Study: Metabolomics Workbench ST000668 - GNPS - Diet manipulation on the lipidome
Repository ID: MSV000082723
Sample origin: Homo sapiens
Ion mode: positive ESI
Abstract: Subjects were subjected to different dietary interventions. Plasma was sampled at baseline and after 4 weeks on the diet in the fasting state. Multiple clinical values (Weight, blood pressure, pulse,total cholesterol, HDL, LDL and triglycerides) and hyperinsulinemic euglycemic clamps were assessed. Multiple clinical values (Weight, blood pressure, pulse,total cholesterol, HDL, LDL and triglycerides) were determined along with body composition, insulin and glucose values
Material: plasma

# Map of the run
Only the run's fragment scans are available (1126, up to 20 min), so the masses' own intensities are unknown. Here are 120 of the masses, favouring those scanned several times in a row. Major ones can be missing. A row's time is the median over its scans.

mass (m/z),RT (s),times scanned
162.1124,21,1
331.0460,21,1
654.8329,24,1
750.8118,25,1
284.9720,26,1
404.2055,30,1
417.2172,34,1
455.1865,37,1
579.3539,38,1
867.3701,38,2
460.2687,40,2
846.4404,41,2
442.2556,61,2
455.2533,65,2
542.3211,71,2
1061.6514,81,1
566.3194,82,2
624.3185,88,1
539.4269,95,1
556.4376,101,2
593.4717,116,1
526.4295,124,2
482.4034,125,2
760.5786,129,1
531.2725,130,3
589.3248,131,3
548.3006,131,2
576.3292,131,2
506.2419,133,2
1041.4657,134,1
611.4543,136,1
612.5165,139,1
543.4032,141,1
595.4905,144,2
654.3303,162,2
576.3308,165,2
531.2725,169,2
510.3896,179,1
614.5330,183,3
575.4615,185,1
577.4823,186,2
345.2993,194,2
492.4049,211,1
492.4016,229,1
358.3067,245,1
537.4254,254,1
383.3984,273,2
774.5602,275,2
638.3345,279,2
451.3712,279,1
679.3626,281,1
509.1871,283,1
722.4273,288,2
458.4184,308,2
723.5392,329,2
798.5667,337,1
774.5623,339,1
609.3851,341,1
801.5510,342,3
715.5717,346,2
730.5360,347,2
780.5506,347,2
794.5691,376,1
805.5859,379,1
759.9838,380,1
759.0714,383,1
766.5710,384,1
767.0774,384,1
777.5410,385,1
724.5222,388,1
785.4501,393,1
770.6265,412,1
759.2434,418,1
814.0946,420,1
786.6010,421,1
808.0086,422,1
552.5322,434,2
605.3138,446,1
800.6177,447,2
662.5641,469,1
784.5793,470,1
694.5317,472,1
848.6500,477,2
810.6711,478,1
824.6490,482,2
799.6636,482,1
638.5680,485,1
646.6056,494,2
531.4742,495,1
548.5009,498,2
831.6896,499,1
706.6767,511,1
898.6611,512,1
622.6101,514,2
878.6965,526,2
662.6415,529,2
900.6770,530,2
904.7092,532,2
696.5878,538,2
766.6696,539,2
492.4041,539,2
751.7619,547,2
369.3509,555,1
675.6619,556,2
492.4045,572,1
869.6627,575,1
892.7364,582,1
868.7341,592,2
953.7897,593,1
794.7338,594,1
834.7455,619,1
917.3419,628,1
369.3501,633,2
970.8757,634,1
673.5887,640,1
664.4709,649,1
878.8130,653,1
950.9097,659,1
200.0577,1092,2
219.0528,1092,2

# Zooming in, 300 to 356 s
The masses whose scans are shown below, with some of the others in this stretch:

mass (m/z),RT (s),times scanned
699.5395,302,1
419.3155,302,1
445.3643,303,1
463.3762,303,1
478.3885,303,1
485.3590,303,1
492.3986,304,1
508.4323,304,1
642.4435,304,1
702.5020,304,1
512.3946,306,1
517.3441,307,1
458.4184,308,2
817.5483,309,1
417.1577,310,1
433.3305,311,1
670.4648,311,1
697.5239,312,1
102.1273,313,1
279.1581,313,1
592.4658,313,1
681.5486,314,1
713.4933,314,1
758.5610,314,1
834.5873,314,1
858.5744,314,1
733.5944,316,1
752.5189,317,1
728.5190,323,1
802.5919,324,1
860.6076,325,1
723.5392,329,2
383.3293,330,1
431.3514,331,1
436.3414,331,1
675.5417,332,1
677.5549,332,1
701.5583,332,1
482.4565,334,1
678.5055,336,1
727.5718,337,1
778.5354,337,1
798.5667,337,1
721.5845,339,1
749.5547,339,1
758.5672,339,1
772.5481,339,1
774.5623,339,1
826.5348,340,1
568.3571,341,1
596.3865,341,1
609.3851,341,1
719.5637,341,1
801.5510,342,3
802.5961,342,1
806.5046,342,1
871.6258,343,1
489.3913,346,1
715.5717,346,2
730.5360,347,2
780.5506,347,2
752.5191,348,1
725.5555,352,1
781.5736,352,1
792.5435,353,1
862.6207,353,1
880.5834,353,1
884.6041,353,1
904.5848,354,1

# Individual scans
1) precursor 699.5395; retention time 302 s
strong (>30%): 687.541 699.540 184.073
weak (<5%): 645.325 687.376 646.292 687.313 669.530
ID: Fragments are those of a sphingomyelin. Mass fits SM 34:3;O2, C39H75N2O6P, as [M+H]+.
Peak assignments:
- 699.540 C39H76N2O6P+ (precursor)
- 184.073 C5H15NO4P+

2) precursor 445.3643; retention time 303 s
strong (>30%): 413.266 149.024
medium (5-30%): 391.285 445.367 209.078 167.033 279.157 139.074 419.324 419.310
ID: Ion formula probably C29H49O3+. This scan alone may not settle the call. Some main peaks are unassigned, so the spectrum may be mixed.

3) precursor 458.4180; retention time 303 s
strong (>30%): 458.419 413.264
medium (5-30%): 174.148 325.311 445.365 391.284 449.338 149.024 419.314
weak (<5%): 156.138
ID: The ion is C27H56NO4+. This scan alone may not settle the call.

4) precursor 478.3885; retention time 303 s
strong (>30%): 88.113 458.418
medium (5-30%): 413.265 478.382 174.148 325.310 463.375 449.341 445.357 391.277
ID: The ion is C29H52NO4+. This scan alone may not settle the call.
Peak assignments:
- 325.310 C21H41O2+ (loss of C8H11NO2)
- 174.148 C9H20NO2+
- 88.113 C5H14N+

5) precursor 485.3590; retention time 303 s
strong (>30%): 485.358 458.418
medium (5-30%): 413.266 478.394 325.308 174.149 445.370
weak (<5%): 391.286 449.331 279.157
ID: The ion is C29H50NaO4+. Another ion of the same compound would help confirm this.

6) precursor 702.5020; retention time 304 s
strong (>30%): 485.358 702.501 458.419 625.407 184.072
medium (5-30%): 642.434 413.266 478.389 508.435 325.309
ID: Ion C38H73NO8P+, likely [M+H]+ of C38H72NO8P; structure open.
Peak assignments:
- 702.501 C38H73NO8P+ (precursor)
- 508.435 C31H58NO4+ (loss of C7H15O4P)
- 485.358 C24H54O7P+
- 478.389 C29H52NO4+
- 458.419 C27H56NO4+
- 413.266 C19H42O7P+
- 325.309 C21H41O2+
- 184.072 C5H15NO4P+

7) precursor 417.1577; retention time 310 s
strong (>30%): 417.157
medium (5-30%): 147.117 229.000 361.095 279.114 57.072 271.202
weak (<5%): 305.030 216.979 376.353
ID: Ion formula probably C19H31O6P2+. This scan alone may not settle the call.

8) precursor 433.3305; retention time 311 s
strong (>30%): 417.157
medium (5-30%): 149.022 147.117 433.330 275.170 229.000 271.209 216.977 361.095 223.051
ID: Ion formula probably C27H45O4+. The call may need more than this one scan. Some main peaks are unassigned, so the spectrum may be mixed.

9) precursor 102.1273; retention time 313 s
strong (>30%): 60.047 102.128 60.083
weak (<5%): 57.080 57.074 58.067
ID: Ion formula probably C6H16N+. Some main peaks are unassigned, so the spectrum may be mixed.

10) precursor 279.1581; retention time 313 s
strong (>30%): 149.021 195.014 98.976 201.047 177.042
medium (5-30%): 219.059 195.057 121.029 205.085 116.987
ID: The ion is C16H23O4+. Some main peaks are unassigned, so the spectrum may be mixed.

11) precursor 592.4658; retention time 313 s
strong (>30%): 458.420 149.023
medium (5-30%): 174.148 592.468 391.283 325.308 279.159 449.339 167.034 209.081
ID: Tentative formulas, best first: C32H67NO6P+, score 0.39.

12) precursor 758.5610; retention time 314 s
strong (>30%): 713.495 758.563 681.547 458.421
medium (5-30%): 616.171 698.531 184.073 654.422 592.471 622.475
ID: Ion formula probably C42H81NO8P+. This scan alone may not settle the call.

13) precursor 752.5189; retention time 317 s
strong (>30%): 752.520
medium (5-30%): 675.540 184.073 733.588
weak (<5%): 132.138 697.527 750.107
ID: phosphatidylcholine; PC 34:5; C42H74NO8P; [M+H]+.
Peak assignments:
- 752.520 C42H75NO8P+ (precursor)
- 184.073 C5H15NO4P+

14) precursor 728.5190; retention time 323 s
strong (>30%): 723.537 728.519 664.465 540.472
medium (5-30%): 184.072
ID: Ion formula probably C40H75NO8P+. This scan alone may not settle the call.

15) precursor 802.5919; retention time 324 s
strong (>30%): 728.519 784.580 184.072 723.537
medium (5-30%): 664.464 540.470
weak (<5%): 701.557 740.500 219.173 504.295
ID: Ion formula probably C44H85NO9P+. This scan alone may not settle the call.
Peak assignments:
- 784.580 C44H83NO8P+ (loss of H2O)
- 728.519 C40H75NO8P+ (loss of C4H10O)

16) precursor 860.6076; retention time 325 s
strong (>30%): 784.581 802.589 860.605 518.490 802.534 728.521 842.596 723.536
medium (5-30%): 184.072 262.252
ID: Ion C46H86NO13+, likely [M+H]+ of C46H85NO13; structure open.
Peak assignments:
- 860.605 C46H86NO13+ (precursor)
- 842.596 C46H84NO12+ (loss of H2O)
- 802.534 C42H76NO13+ (loss of C4H10)
- 784.581 C40H82NO13+ (loss of C6H4)
- 728.521 C44H72O8+•
- 723.536 C42H75O9+ (loss of C4H11NO4)
- 518.490 C34H64NO2+
- 262.252 C18H32N+

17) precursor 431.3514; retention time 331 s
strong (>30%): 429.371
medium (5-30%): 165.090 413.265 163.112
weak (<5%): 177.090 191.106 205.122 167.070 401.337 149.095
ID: Ion formula probably C28H47O3+. This scan alone may not settle the call. Some main peaks are unassigned, so the spectrum may be mixed.

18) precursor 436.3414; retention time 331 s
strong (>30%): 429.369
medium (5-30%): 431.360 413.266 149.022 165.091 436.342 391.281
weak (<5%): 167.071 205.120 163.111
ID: The ion is C26H46NO4+. This scan alone may not settle the call. Some main peaks are unassigned, so the spectrum may be mixed.

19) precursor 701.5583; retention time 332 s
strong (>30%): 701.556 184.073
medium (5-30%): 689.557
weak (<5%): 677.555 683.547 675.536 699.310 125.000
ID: SM 34:2;O2, C39H77N2O6P, [M+H]+; sphingomyelin by its class-specific fragments.
Peak assignments:
- 701.556 C39H78N2O6P+ (precursor)
- 184.073 C5H15NO4P+

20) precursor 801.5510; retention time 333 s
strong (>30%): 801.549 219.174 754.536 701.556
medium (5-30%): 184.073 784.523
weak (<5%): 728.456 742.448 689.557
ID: [M+NH4]+ of C48H69N3O6, probably Irganox 3114, CC(C)(C)c1cc(Cn2c(=O)n(Cc3cc(C(C)(C)C)c(O)c(C(C)(C)C)c3)c(=O)n(Cc3cc(C(C)(C)C)c(O)c(C(C)(C)C)c3)c2=O)cc(C(C)(C)C)c1O. This scan alone may not settle the call.
Structure candidates for C48H69N3O6 [M+NH4]+, most likely first:
- Irganox 3114, CC(C)(C)c1cc(Cn2c(=O)n(Cc3cc(C(C)(C)C)c(O)c(C(C)(C)C)c3)c(=O)n(Cc3cc(C(C)(C)C)c(O)c(C(C)(C)C)c3)c2=O)cc(C(C)(C)C)c1O (74%)
- none of these (26%)
Peak assignments:
- 801.549 C48H73N4O6+ (precursor)
- 784.523 C48H70N3O6+ (loss of NH3)
- 754.536 C47H70N4O4+•
- 701.556 C46H73N2O3+ (loss of C2N2O3)
- 219.174 C15H23O+ from *Cc1cc(C(C)(C)C)c(O)c(C(C)(C)C)c1

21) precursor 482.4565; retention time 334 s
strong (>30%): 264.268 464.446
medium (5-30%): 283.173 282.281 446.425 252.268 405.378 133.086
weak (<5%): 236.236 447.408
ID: [M+H]+ of Cer 18:1;O2/12:0, C30H59NO3 (rule-based lipid annotation).
Peak assignments:
- 464.446 C30H58NO2+ (loss of H2O)
- 264.268 C18H34N+
- 252.268 C17H34N+
- 236.236 C16H30N+

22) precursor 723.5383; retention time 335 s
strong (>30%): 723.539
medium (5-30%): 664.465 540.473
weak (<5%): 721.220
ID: Appears at about the same time as scan 19, and the two masses fit one molecule, C39H77N2O6P, as [M+H]+ there and [M+Na]+ here. Tentatively the lipid SM 34:2;O2 (C39H77N2O6P, [M+Na]+).
Peak assignments:
- 723.539 C39H77N2NaO6P+ (precursor)
- 664.465 C36H68NNaO6P+ (loss of C3H9N)
- 540.473 C34H63NNaO2+ (loss of C5H14NO4P)

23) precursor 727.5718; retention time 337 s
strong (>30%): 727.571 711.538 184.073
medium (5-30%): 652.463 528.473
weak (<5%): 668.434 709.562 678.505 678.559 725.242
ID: [M+H]+ of SM 36:3;O2, C41H79N2O6P (rule-based lipid annotation).
Peak assignments:
- 727.571 C41H80N2O6P+ (precursor)
- 184.073 C5H15NO4P+

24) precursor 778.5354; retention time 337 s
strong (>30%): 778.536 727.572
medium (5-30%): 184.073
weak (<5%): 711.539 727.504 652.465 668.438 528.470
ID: phosphatidylcholine; PC 36:6; C44H76NO8P; [M+H]+. Only the total of carbons and double bonds is known.
Peak assignments:
- 778.536 C44H77NO8P+ (precursor)
- 184.073 C5H15NO4P+

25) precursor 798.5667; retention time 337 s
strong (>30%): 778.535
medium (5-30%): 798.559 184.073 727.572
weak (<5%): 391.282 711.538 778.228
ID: Ion formula probably C44H81NO9P+.

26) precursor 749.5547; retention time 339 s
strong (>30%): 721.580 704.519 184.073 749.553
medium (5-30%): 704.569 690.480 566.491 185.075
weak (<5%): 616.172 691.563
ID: Elutes with scan 23, and the two masses fit one molecule, C41H79N2O6P, as [M+H]+ there and [M+Na]+ here. Going by this scan only: Ion formula probably C43H78N2O6P+.

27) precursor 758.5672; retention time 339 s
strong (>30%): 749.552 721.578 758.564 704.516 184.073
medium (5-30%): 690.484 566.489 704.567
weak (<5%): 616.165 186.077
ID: Level 3: PC 34:2 | C42H80NO8P | [M+H]+.
Peak assignments:
- 758.564 C42H81NO8P+ (precursor)
- 704.516 C42H73O6P+•
- 566.489 C31H69NO5P+ (loss of C11H12O3)
- 184.073 C5H15NO4P+

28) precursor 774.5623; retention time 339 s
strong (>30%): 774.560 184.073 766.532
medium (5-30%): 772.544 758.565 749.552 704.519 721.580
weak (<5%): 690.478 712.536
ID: Ion formula probably C42H81NO9P+.

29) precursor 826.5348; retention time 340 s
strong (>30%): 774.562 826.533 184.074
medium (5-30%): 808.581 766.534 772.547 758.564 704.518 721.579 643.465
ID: Ion formula probably C48H77NO8P+.

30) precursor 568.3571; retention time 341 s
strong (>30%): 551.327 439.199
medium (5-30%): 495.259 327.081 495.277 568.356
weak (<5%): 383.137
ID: Tentative formulas, best first: C34H50NO6+, score 0.12.

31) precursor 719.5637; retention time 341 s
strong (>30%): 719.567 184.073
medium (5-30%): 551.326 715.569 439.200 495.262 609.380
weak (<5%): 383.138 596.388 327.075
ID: Ion C39H80N2O7P+, likely [M+H]+ of C39H79N2O7P; structure open. This scan alone may not settle the call.
Peak assignments:
- 719.567 C39H80N2O7P+ (precursor)
- 184.073 C5H15NO4P+

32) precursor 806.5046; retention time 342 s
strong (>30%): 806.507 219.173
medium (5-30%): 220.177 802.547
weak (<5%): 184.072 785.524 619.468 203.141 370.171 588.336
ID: Elutes with scan 20, and together they fit one molecule, C48H69N3O6, as [M+NH4]+ there and [M+Na]+ here. Tentatively Irganox 3114, CC(C)(C)c1cc(Cn2c(=O)n(Cc3cc(C(C)(C)C)c(O)c(C(C)(C)C)c3)c(=O)n(Cc3cc(C(C)(C)C)c(O)c(C(C)(C)C)c3)c2=O)cc(C(C)(C)C)c1O (C48H69N3O6, [M+Na]+).
Structure candidates for C48H69N3O6 [M+Na]+, most likely first:
- Irganox 3114, CC(C)(C)c1cc(Cn2c(=O)n(Cc3cc(C(C)(C)C)c(O)c(C(C)(C)C)c3)c(=O)n(Cc3cc(C(C)(C)C)c(O)c(C(C)(C)C)c3)c2=O)cc(C(C)(C)C)c1O (60%)
- none of these (40%)
Peak assignments:
- 806.507 C48H69N3NaO6+ (precursor)
- 219.173 C15H23O+

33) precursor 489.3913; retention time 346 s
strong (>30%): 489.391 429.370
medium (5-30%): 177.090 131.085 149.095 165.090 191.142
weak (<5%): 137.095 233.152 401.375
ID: The ion is C31H53O4+.
Peak assignments:
- 489.391 C31H53O4+ (precursor)
- 429.370 C29H49O2+ (loss of C2H4O2)
- 401.375 C28H49O+ (loss of C3H4O3)
- 233.152 C15H21O2+
- 191.142 C13H19O+
- 177.090 C11H13O2+
- 165.090 C10H13O2+
- 137.095 C9H13O+
- 131.085 C10H11+

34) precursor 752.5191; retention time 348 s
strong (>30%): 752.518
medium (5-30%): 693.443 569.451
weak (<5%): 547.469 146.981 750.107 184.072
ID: Ion C40H76NNaO8P+, likely [M+Na]+ of C40H76NO8P; structure open.
Peak assignments:
- 752.518 C40H76NNaO8P+ (precursor)
- 693.443 C37H67NaO8P+ (loss of C3H9N)
- 146.981 C2H5NaO4P+

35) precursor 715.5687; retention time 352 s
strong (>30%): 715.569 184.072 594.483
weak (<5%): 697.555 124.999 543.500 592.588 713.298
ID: Lipid: SM 35:2;O2 (C40H79N2O6P, [M+H]+). Only the total of carbons and double bonds is known.
Peak assignments:
- 715.569 C40H80N2O6P+ (precursor)
- 594.483 C32H69NO6P+ (loss of C8H11N)
- 184.072 C5H15NO4P+

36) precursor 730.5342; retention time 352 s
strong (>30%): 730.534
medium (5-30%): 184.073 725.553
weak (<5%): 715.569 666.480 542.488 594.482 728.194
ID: Elutes with scan 34, and together they fit one molecule, C40H76NO8P, as [M+Na]+ there and [M+H]+ here. PC 32:2, C40H76NO8P, [M+H]+; phosphatidylcholine by its class-specific fragments.
Peak assignments:
- 730.534 C40H77NO8P+ (precursor)
- 666.480 C38H69NO6P+
- 184.073 C5H15NO4P+

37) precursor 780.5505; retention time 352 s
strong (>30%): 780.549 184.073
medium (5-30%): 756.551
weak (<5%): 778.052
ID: Ion C44H79NO8P+, likely [M+H]+ of C44H78NO8P; structure open.
Peak assignments:
- 780.549 C44H79NO8P+ (precursor)
- 184.073 C5H15NO4P+

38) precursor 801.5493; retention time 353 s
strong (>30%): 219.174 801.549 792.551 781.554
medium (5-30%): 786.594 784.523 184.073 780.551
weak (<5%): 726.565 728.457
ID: Tentatively Irganox 3114, CC(C)(C)c1cc(Cn2c(=O)n(Cc3cc(C(C)(C)C)c(O)c(C(C)(C)C)c3)c(=O)n(Cc3cc(C(C)(C)C)c(O)c(C(C)(C)C)c3)c2=O)cc(C(C)(C)C)c1O (C48H69N3O6, [M+NH4]+).

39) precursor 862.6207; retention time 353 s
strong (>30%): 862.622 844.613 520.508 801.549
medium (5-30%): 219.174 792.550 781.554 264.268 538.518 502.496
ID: Tentatively the lipid Hex2Cer 34:1;O2 (C46H87NO13, [M+H]+).
Peak assignments:
- 862.622 C46H88NO13+ (precursor)
- 844.613 C46H86NO12+ (loss of H2O)
- 792.550 C41H78NO13+ (loss of C5H10)
- 538.518 C34H68NO3+
- 520.508 C34H66NO2+
- 502.496 C34H64NO+
- 264.268 C18H34N+
- 219.174 C15H23O+

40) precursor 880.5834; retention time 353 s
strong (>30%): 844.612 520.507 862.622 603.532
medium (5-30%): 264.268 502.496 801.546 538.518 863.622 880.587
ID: Ion formula probably C45H87NO13P+.
Peak assignments:
- 880.587 C45H87NO13P+ (precursor)
- 801.546 C40H82O13P+ (loss of C5H5N)
- 603.532 C39H71O4+
- 538.518 C34H68NO3+
- 520.507 C34H66NO2+
- 502.496 C34H64NO+
- 264.268 C18H34N+

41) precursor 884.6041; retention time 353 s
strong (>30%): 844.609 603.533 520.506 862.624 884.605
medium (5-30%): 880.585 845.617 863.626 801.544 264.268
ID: Appears at about the same time as scan 39, and together they fit one molecule, C46H87NO13, as [M+H]+ there and [M+Na]+ here. That would make the ion C46H87NNaO13+.
Peak assignments:
- 884.605 C46H87NNaO13+ (precursor)
- 264.268 C18H34N+

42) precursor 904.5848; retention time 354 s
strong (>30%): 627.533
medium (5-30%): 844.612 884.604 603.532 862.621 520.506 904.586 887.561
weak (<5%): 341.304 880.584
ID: The ion is C47H87NO13P+. Class: Glycerophospholipids.
Peak assignments:
- 904.586 C47H87NO13P+ (precursor)
- 887.561 C47H84O13P+ (loss of NH3)
- 627.533 C41H71O4+
- 603.532 C39H71O4+
- 520.506 C34H66NO2+
- 341.304 C21H41O3+

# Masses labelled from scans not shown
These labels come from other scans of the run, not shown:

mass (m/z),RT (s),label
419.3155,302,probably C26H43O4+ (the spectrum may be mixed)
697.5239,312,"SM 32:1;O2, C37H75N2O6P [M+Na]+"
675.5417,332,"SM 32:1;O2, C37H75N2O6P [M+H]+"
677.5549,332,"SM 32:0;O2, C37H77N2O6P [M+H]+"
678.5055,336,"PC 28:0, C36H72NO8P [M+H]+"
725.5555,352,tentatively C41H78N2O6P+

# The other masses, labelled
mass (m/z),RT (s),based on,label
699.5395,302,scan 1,"SM 34:3;O2, C39H75N2O6P [M+H]+"
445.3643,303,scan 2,tentatively C29H49O3+ (the spectrum may be mixed)
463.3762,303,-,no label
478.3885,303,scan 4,probably C29H52NO4+
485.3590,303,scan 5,probably C29H50NaO4+
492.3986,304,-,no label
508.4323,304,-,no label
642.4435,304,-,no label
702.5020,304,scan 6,probably C38H72NO8P [M+H]+
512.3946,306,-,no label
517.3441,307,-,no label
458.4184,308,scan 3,probably C27H56NO4+
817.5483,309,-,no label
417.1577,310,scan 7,tentatively C19H31O6P2+
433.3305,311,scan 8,tentatively C27H45O4+ (the spectrum may be mixed)
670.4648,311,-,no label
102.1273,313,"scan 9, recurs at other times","tentatively C6H16N+ (the spectrum may be mixed) (perhaps background, or a peak's tail)"
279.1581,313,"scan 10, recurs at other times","probably C16H23O4+ (the spectrum may be mixed) (perhaps background, or a peak's tail)"
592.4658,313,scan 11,no label
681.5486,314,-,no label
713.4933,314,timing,probably [M+K]+ of the molecule that gives 697.5239 (SM 32:1;O2)
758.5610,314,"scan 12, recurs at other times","tentatively C42H81NO8P+ (perhaps background, or a peak's tail)"
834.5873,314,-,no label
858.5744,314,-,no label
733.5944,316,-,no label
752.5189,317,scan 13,"PC 34:5, C42H74NO8P [M+H]+"
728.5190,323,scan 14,tentatively C40H75NO8P+
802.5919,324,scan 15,tentatively C44H85NO9P+
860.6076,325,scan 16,probably C46H85NO13 [M+H]+
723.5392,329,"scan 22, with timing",probably [M+Na]+ of the molecule that gives 701.5583 (SM 34:2;O2)
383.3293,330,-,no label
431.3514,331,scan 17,tentatively C28H47O3+ (the spectrum may be mixed)
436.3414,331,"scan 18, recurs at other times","probably C26H46NO4+ (the spectrum may be mixed) (perhaps background, or a peak's tail)"
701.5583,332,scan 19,"SM 34:2;O2, C39H77N2O6P [M+H]+"
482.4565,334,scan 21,"Cer 18:1;O2/12:0, C30H59NO3 [M+H]+"
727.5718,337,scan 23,"SM 36:3;O2, C41H79N2O6P [M+H]+"
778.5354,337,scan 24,"PC 36:6, C44H76NO8P [M+H]+"
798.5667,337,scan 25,tentatively C44H81NO9P+
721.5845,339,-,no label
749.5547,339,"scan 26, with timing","tentatively C43H78N2O6P+, though it may just be [M+Na]+ of the molecule that gives 727.5718 (SM 36:3;O2)"
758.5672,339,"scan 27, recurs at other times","PC 34:2, C42H80NO8P [M+H]+ (perhaps background, or a peak's tail)"
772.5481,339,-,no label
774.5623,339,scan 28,tentatively C42H81NO9P+
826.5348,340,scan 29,tentatively C48H77NO8P+
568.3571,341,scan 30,no label
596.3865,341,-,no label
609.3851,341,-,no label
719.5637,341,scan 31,probably C39H79N2O7P [M+H]+
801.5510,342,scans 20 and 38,"likely Irganox 3114, C48H69N3O6 [M+NH4]+, usually a lab contaminant"
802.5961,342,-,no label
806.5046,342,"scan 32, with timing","probably [M+Na]+ of the molecule that gives 801.5510 (likely Irganox 3114), usually a lab contaminant"
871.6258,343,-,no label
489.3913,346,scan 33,C31H53O4+
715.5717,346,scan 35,"SM 35:2;O2, C40H79N2O6P [M+H]+"
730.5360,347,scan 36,"PC 32:2, C40H76NO8P [M+H]+"
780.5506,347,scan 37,probably C44H78NO8P [M+H]+
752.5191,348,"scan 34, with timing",probably [M+Na]+ of the molecule that gives 730.5360 (PC 32:2)
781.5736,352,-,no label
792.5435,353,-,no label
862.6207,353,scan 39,"tentatively Hex2Cer 34:1;O2, C46H87NO13 [M+H]+"
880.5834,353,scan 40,tentatively C45H87NO13P+
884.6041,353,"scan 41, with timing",probably [M+Na]+ of the molecule that gives 862.6207 (tentatively Hex2Cer 34:1;O2)
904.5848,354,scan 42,C47H87NO13P+

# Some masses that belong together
- At 312 s, 2 masses probably come from one molecule, SM 32:1;O2 (C37H75N2O6P): 697.5239 [M+Na]+ and 713.4933 [M+K]+.
- At 332 s, 2 masses probably come from one molecule, SM 34:2;O2 (C39H77N2O6P): 701.5583 [M+H]+ and 723.5392 [M+Na]+.
- At 342 s, 2 masses probably come from one molecule, likely Irganox 3114 (C48H69N3O6), usually a lab contaminant: 801.5510 [M+NH4]+ and 806.5046 [M+Na]+.
- At 347 s, 2 masses probably come from one molecule, PC 32:2 (C40H76NO8P): 730.5360 [M+H]+ and 752.5191 [M+Na]+.
- At 353 s, 2 masses probably come from one molecule, tentatively Hex2Cer 34:1;O2 (C46H87NO13): 862.6207 [M+H]+ and 884.6041 [M+Na]+.